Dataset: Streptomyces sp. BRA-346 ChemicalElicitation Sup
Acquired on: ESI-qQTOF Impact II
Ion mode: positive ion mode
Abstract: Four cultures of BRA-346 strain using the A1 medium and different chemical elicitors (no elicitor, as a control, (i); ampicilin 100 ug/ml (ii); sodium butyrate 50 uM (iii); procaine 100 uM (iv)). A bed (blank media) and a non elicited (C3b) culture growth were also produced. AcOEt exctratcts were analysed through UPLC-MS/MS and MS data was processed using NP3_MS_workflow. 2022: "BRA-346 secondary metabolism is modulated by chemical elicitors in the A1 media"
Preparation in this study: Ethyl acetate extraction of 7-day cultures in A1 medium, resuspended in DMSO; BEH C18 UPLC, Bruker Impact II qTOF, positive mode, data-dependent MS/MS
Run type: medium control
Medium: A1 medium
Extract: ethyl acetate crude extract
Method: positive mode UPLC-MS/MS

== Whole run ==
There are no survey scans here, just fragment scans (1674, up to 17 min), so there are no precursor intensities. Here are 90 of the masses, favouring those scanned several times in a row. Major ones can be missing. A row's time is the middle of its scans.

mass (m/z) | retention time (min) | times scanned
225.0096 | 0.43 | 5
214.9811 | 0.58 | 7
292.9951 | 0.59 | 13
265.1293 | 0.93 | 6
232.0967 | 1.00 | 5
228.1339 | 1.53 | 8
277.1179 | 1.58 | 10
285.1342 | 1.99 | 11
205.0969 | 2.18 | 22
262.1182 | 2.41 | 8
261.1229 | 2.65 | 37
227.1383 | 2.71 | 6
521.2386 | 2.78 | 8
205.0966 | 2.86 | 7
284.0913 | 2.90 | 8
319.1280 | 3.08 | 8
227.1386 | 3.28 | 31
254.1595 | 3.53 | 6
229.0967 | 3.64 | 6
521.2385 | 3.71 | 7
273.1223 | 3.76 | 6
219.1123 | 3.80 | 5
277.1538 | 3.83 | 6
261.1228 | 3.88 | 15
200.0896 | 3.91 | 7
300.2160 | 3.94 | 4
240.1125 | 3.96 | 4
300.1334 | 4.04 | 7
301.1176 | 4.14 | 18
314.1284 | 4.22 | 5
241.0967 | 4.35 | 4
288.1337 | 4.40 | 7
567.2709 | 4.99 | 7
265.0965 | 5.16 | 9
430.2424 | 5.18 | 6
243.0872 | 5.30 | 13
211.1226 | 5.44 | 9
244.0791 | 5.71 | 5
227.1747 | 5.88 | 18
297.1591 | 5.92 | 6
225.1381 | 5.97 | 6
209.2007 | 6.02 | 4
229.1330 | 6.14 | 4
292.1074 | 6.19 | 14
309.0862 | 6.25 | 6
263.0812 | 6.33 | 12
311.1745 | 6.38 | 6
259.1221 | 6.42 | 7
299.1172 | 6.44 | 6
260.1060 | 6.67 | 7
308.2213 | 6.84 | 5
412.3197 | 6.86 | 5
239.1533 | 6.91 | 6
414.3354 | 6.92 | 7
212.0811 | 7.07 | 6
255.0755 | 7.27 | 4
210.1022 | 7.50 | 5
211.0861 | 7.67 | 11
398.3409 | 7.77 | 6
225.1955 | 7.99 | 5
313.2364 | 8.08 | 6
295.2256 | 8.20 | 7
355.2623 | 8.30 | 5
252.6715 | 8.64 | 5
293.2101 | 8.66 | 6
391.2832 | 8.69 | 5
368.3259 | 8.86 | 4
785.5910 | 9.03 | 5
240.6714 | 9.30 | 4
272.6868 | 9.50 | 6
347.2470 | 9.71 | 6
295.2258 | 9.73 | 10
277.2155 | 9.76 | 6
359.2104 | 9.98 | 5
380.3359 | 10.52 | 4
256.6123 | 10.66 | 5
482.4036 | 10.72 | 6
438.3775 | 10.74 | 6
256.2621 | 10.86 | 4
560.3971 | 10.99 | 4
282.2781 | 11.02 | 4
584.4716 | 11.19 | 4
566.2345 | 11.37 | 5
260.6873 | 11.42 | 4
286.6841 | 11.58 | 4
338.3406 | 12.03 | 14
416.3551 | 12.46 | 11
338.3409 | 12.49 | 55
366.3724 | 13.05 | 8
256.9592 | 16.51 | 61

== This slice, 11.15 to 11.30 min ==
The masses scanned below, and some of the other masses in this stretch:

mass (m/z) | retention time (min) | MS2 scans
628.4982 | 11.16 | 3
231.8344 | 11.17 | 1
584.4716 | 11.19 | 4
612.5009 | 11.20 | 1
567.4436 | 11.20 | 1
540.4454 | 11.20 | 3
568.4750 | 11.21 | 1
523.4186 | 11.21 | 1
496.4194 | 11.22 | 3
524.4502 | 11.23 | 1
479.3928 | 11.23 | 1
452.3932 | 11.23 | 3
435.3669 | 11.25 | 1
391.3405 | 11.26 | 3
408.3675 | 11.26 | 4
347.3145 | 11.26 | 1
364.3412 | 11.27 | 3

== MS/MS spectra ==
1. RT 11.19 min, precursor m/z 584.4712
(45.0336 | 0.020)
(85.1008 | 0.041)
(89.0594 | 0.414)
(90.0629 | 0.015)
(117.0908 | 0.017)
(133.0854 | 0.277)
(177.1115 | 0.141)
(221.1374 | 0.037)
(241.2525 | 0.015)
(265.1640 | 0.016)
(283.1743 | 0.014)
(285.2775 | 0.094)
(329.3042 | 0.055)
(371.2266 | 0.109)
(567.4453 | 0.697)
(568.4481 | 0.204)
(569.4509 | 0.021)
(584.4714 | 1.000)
[M+NH4]+ of C30H62O9; a weak lead is CCCCCCCCCCCCCCOCCOCCOCCOCCOCCOCCOCCOCCO or something close to it.
Fragment ions: 584.4714 C30H66NO9+ (precursor); 567.4453 C30H63O9+; 371.2266 C16H35O9+; 285.2775 C18H37O2+; 221.1374 C10H21O5+; 177.1115 C8H17O4+; 133.0854 C6H13O3+; 89.0594 C4H9O2+; 85.1008 C6H13+

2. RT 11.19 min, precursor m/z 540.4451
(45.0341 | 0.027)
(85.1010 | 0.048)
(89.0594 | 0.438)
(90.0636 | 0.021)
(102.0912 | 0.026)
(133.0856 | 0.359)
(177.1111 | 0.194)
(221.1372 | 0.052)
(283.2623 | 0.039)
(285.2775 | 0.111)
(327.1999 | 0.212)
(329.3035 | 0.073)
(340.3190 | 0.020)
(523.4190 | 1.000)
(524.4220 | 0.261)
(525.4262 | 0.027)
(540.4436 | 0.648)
Ion C28H62NO8+, likely [M+NH4]+ of C28H58O8; structure open.
Chance of each structure for C28H58O8 [M+NH4]+: CCCCCCCCCCCCCCOCCOCCOCCOCCOCCOCCOCCO 0.52; something else 0.48
Fragment ions: 540.4436 C28H62NO8+ (precursor); 523.4190 C28H59O8+; 327.1999 C14H31O8+; 285.2775 C18H37O2+; 85.1010 C6H13+

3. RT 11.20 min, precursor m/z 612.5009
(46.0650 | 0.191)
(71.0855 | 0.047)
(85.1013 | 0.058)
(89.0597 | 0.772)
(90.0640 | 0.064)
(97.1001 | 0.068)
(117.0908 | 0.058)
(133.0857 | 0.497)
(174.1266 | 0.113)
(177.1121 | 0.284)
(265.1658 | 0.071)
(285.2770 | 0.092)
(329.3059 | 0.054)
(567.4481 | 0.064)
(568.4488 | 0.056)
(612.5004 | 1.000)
Composition C32H70NO9+; not identified further. Class: Organooxygen compounds.
Fragment ions: 612.5004 C32H70NO9+ (precursor); 285.2770 C18H37O2+; 174.1266 C12H16N+; 117.0908 C6H13O2+; 97.1001 C7H13+; 85.1013 C6H13+; 71.0855 C5H11+

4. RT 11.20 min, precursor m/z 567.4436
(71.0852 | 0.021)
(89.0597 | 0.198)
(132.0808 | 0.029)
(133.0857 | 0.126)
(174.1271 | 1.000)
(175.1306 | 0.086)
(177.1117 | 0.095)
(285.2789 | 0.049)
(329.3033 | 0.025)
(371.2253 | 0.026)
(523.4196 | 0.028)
Appears at about the same time as scan 1, and together they fit one molecule, C30H62O9, as [M+NH4]+ there and [M+H]+ here. That would make the ion C30H63O9+.

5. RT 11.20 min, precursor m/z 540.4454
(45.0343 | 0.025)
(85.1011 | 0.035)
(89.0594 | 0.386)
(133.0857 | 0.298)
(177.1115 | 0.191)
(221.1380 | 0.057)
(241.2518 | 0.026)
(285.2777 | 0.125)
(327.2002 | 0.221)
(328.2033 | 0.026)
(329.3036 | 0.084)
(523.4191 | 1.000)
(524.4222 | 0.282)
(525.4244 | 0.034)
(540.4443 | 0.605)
Ion C28H62NO8+, likely [M+NH4]+ of C28H58O8; structure open.
Chance of each structure for C28H58O8 [M+NH4]+: CCCCCCCCCCCCCCOCCOCCOCCOCCOCCOCCOCCO 0.52; something else 0.48
Fragment ions: 540.4443 C28H62NO8+ (precursor); 523.4191 C28H59O8+; 327.2002 C14H31O8+; 285.2777 C18H37O2+

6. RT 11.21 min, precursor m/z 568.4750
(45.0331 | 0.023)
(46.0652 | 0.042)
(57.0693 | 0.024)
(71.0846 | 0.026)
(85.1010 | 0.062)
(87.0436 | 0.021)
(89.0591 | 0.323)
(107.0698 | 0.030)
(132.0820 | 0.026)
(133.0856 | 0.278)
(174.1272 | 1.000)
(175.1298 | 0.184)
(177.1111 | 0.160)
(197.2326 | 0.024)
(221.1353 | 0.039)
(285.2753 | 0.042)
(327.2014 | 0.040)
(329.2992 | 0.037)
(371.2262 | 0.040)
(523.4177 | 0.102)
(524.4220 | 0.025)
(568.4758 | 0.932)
Best ion formula, uncertain: C30H66NO8+. The call may need more than this one scan.
Fragment ions: 568.4758 C30H66NO8+ (precursor); 523.4177 C28H59O8+; 174.1272 C12H16N+; 85.1010 C6H13+

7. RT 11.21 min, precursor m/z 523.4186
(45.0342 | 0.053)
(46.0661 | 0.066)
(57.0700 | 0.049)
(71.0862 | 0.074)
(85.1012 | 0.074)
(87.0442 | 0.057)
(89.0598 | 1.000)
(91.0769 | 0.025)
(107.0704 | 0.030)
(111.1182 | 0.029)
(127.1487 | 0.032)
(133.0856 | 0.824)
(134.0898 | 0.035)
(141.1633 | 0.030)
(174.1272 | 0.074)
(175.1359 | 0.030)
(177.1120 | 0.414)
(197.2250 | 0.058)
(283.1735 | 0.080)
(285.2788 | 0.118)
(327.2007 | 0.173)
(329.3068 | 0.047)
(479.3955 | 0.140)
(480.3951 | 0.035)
Elutes with scan 2, and together they fit one molecule, C28H58O8, as [M+NH4]+ there and [M+H]+ here. The ion is then C28H59O8+.
Chance of each structure for C28H58O8 [M+H]+: CCCCCCCCCCCCCCOCCOCCOCCOCCOCCOCCOCCO 0.47; something else 0.53
Fragment ions: 327.2007 C14H31O8+; 285.2788 C18H37O2+; 283.1735 C12H27O7+; 197.2250 C14H29+; 87.0442 C4H7O2+; 85.1012 C6H13+; 71.0862 C5H11+; 57.0700 C4H9+; 45.0342 C2H5O+

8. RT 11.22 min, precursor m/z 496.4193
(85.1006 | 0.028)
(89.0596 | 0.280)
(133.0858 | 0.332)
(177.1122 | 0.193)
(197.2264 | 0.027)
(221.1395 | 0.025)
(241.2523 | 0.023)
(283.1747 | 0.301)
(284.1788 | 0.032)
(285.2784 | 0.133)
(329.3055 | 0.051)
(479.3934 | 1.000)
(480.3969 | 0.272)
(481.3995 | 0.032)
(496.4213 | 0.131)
[M+NH4]+ of C26H54O7; a weak lead is 3,6,9,12,15,18-Hexaoxadotriacontan-1-ol, CCCCCCCCCCCCCCOCCOCCOCCOCCOCCOCCO or something close to it.
Fragment ions: 496.4213 C26H58NO7+ (precursor); 479.3934 C26H55O7+; 283.1747 C12H27O7+

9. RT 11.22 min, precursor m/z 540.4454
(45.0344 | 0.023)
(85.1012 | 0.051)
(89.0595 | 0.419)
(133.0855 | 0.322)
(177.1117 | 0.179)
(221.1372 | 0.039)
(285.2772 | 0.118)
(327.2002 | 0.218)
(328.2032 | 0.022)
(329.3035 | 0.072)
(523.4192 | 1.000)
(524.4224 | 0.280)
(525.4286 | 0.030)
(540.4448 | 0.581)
Ion C28H62NO8+, likely [M+NH4]+ of C28H58O8; structure open. Class: Organooxygen compounds.
Chance of each structure for C28H58O8 [M+NH4]+: CCCCCCCCCCCCCCOCCOCCOCCOCCOCCOCCOCCO 0.52; something else 0.48
Fragment ions: 540.4448 C28H62NO8+ (precursor); 523.4192 C28H59O8+; 327.2002 C14H31O8+; 285.2772 C18H37O2+; 85.1012 C6H13+

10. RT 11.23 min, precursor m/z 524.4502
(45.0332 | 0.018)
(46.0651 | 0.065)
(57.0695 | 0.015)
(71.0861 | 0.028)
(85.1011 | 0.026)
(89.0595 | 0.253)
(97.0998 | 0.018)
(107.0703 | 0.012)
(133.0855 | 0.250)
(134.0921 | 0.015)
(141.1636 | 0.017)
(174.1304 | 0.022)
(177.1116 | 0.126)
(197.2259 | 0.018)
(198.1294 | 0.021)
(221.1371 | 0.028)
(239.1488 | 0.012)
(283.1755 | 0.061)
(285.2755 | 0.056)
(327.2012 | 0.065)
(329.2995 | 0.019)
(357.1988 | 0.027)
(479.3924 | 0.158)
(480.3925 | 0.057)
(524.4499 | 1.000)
Best ion formula, uncertain: C28H62NO7+.
Fragment ions: 524.4499 C28H62NO7+ (precursor); 479.3924 C26H55O7+; 283.1755 C12H27O7+; 239.1488 C10H23O6+; 197.2259 C14H29+; 141.1636 C10H21+; 107.0703 C4H11O3+; 85.1011 C6H13+; 71.0861 C5H11+; 57.0695 C4H9+; 45.0332 C2H5O+

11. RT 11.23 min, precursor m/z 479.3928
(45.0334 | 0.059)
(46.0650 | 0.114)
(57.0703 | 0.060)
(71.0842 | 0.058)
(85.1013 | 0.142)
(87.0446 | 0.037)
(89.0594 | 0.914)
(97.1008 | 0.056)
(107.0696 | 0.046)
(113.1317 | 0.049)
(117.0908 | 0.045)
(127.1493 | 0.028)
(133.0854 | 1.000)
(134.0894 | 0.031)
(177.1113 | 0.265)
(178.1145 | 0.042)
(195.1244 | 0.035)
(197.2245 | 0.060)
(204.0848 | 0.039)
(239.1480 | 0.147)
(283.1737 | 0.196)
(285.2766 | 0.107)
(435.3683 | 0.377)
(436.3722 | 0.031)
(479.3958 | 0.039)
Comes out with scan 8, and together they fit one molecule, C26H54O7, as [M+NH4]+ there and [M+H]+ here. So this ion is probably C26H55O7+.
Chance of each structure for C26H54O7 [M+H]+: 3,6,9,12,15,18-Hexaoxadotriacontan-1-ol, CCCCCCCCCCCCCCOCCOCCOCCOCCOCCOCCO 0.29; CCCCCCCCCCCCC(C)OCCOCCOCCOCCOCCOCCO (in silico) 0.05; something else 0.66
Fragment ions: 479.3958 C26H55O7+ (precursor); 435.3683 C24H51O6+; 283.1737 C12H27O7+; 239.1480 C10H23O6+; 117.0908 C6H13O2+; 113.1317 C8H17+; 107.0696 C4H11O3+; 97.1008 C7H13+; 85.1013 C6H13+; 57.0703 C4H9+; 45.0334 C2H5O+

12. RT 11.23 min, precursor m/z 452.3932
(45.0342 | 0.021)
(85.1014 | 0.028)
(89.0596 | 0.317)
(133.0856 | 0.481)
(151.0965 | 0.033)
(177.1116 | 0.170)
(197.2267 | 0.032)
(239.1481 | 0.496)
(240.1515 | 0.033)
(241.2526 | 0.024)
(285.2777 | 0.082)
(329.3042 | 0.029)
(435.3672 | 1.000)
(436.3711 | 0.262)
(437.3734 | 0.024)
[M+NH4]+ of C24H50O6; a weak lead is CCCCCCCCCCCCCCOCCOCCOCCOCCOCCO or something close to it.
Fragment ions: 435.3672 C24H51O6+; 239.1481 C10H23O6+

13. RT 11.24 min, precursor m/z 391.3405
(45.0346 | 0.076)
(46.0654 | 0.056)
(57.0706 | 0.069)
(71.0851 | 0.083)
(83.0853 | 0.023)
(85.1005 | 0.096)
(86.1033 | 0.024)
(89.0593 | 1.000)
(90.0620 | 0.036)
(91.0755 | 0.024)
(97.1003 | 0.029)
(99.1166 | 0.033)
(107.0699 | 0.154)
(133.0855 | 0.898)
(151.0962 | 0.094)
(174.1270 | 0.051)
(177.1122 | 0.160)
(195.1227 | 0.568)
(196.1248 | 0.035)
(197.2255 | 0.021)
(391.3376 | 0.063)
[M+H]+ of C22H46O5; probably 2-[2-[2-(2-tetradecoxyethoxy)ethoxy]ethoxy]ethanol, CCCCCCCCCCCCCCOCCOCCOCCOCCO or a near isomer.
Fragment ions: 391.3376 C22H47O5+ (precursor); 195.1227 C8H19O5+; 151.0962 C6H15O4+; 107.0699 C4H11O3+; 85.1005 C6H13+; 71.0851 C5H11+; 57.0706 C4H9+

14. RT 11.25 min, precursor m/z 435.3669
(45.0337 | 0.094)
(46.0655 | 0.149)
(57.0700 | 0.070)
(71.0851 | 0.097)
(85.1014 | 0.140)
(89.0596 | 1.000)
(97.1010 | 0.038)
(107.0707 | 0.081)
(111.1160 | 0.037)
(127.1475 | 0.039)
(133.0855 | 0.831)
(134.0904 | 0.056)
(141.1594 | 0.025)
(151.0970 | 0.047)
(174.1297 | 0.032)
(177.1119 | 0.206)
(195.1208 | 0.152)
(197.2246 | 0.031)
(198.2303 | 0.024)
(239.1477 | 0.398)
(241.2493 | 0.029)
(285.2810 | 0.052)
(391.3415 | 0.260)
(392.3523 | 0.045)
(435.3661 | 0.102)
Appears at about the same time as scan 12, and the two masses fit one molecule, C24H50O6, as [M+NH4]+ there and [M+H]+ here. [M+H]+ of C24H50O6; a weak lead is CCCCCCCCCCCCCCOCCOCCOCCOCCOCCO or something close to it.
Fragment ions: 435.3661 C24H51O6+ (precursor); 391.3415 C22H47O5+; 239.1477 C10H23O6+; 151.0970 C6H15O4+; 107.0707 C4H11O3+; 85.1014 C6H13+; 71.0851 C5H11+; 57.0700 C4H9+; 45.0337 C2H5O+

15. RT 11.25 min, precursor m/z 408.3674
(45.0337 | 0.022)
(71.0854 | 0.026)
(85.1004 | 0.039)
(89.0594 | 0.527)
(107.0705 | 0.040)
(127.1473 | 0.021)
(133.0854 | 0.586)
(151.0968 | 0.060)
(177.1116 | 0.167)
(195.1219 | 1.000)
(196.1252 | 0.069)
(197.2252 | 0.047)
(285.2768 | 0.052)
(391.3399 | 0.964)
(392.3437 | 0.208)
Elutes with scan 13, and the two masses fit one molecule, C22H46O5, as [M+H]+ there and [M+NH4]+ here. [M+NH4]+ of C22H46O5; a weak lead is 2-[2-[2-(2-tetradecoxyethoxy)ethoxy]ethoxy]ethanol, CCCCCCCCCCCCCCOCCOCCOCCOCCO or something close to it.
Fragment ions: 391.3399 C22H47O5+; 197.2252 C14H29+; 195.1219 C8H19O5+; 151.0968 C6H15O4+; 107.0705 C4H11O3+

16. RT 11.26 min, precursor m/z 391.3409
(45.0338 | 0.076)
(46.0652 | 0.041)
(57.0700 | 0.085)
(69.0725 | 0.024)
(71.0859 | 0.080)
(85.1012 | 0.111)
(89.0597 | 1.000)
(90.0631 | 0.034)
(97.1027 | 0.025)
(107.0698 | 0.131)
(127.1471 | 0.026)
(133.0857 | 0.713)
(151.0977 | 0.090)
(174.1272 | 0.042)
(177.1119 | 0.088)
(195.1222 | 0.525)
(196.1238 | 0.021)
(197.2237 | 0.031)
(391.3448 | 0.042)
Composition C22H47O5+; not identified further.
Fragment ions: 391.3448 C22H47O5+ (precursor); 195.1222 C8H19O5+; 107.0698 C4H11O3+; 85.1012 C6H13+; 71.0859 C5H11+; 57.0700 C4H9+; 45.0338 C2H5O+

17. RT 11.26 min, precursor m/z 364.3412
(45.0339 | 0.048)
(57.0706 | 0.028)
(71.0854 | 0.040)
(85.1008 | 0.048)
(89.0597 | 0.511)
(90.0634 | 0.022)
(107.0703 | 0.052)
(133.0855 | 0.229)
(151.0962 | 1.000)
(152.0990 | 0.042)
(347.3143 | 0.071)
[M+NH4]+ of C20H42O4; a weak lead is 2-[2-(2-tetradecoxyethoxy)ethoxy]ethanol, CCCCCCCCCCCCCCOCCOCCOCCO or something close to it.
Fragment ions: 347.3143 C20H43O4+; 151.0962 C6H15O4+; 107.0703 C4H11O3+; 85.1008 C6H13+; 71.0854 C5H11+; 45.0339 C2H5O+

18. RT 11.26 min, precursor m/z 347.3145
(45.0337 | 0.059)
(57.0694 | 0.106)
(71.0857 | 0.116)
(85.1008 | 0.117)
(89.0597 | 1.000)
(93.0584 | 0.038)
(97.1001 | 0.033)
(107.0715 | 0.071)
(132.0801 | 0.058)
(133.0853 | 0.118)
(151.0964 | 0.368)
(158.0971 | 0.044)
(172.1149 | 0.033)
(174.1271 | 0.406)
Elutes with scan 17, and together they fit one molecule, C20H42O4, as [M+NH4]+ there and [M+H]+ here. That would make the ion C20H43O4+.
Fragment ions: 151.0964 C6H15O4+; 85.1008 C6H13+; 71.0857 C5H11+; 57.0694 C4H9+; 45.0337 C2H5O+

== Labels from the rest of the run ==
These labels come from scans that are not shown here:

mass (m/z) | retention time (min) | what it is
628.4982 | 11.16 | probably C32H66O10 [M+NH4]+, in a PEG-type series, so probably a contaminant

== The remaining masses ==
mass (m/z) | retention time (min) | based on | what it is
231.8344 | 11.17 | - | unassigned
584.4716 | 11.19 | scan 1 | tentatively CCCCCCCCCCCCCCOCCOCCOCCOCCOCCOCCOCCOCCO or an isomer, C30H62O9 [M+NH4]+, usually a lab contaminant
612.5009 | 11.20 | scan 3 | C32H70NO9+
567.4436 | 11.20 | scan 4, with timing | probably [M+H]+ of the molecule that gives 584.4716 (tentatively CCCCCCCCCCCCCCOCCOCCOCCOCCOCCOCCOCCOCCO or an isomer), usually a lab contaminant
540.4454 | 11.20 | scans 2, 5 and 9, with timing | probably [M+NH4]+ of the molecule that gives 523.4186 (C28H58O8), in a PEG-type series, so probably a contaminant
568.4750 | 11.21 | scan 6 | tentatively C30H66NO8+
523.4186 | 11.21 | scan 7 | probably C28H58O8 [M+H]+, in a PEG-type series, so probably a contaminant
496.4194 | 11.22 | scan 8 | tentatively 3,6,9,12,15,18-Hexaoxadotriacontan-1-ol or an isomer, C26H54O7 [M+NH4]+, usually a lab contaminant
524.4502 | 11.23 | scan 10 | tentatively C28H62NO7+
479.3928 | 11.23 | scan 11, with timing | probably [M+H]+ of the molecule that gives 496.4194 (tentatively 3,6,9,12,15,18-Hexaoxadotriacontan-1-ol or an isomer), usually a lab contaminant
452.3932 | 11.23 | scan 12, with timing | probably [M+NH4]+ of the molecule that gives 435.3669 (tentatively CCCCCCCCCCCCCCOCCOCCOCCOCCOCCO or an isomer), usually a lab contaminant
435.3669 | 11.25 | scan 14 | tentatively CCCCCCCCCCCCCCOCCOCCOCCOCCOCCO or an isomer, C24H50O6 [M+H]+, usually a lab contaminant
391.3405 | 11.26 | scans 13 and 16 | likely 2-[2-[2-(2-tetradecoxyethoxy)ethoxy]ethoxy]ethanol or an isomer, C22H46O5 [M+H]+, usually a lab contaminant
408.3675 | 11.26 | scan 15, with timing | probably [M+NH4]+ of the molecule that gives 391.3405 (C22H46O5), usually a lab contaminant
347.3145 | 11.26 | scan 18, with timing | probably [M+H]+ of the molecule that gives 364.3412 (tentatively 2-[2-(2-tetradecoxyethoxy)ethoxy]ethanol or an isomer), usually a lab contaminant
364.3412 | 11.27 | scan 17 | tentatively 2-[2-(2-tetradecoxyethoxy)ethoxy]ethanol or an isomer, C20H42O4 [M+NH4]+, usually a lab contaminant

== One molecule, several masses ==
- At 11.19 min, 2 masses probably come from one molecule, tentatively CCCCCCCCCCCCCCOCCOCCOCCOCCOCCOCCOCCOCCO or an isomer (C30H62O9), usually a lab contaminant: 584.4716 [M+NH4]+ and 567.4436 [M+H]+.
- At 11.21 min, 2 masses probably come from one molecule, C28H58O8, in a PEG-type series, so probably a contaminant: 523.4186 [M+H]+ and 540.4454 [M+NH4]+.
- At 11.22 min, 2 masses probably come from one molecule, tentatively 3,6,9,12,15,18-Hexaoxadotriacontan-1-ol or an isomer (C26H54O7), usually a lab contaminant: 496.4194 [M+NH4]+ and 479.3928 [M+H]+.
- At 11.25 min, 2 masses probably come from one molecule, tentatively CCCCCCCCCCCCCCOCCOCCOCCOCCOCCO or an isomer (C24H50O6), usually a lab contaminant: 435.3669 [M+H]+ and 452.3932 [M+NH4]+.
- At 11.26 min, 2 masses probably come from one molecule, likely 2-[2-[2-(2-tetradecoxyethoxy)ethoxy]ethoxy]ethanol or an isomer (C22H46O5), usually a lab contaminant: 391.3405 [M+H]+ and 408.3675 [M+NH4]+.
- At 11.27 min, 2 masses probably come from one molecule, tentatively 2-[2-(2-tetradecoxyethoxy)ethoxy]ethanol or an isomer (C20H42O4), usually a lab contaminant: 364.3412 [M+NH4]+ and 347.3145 [M+H]+.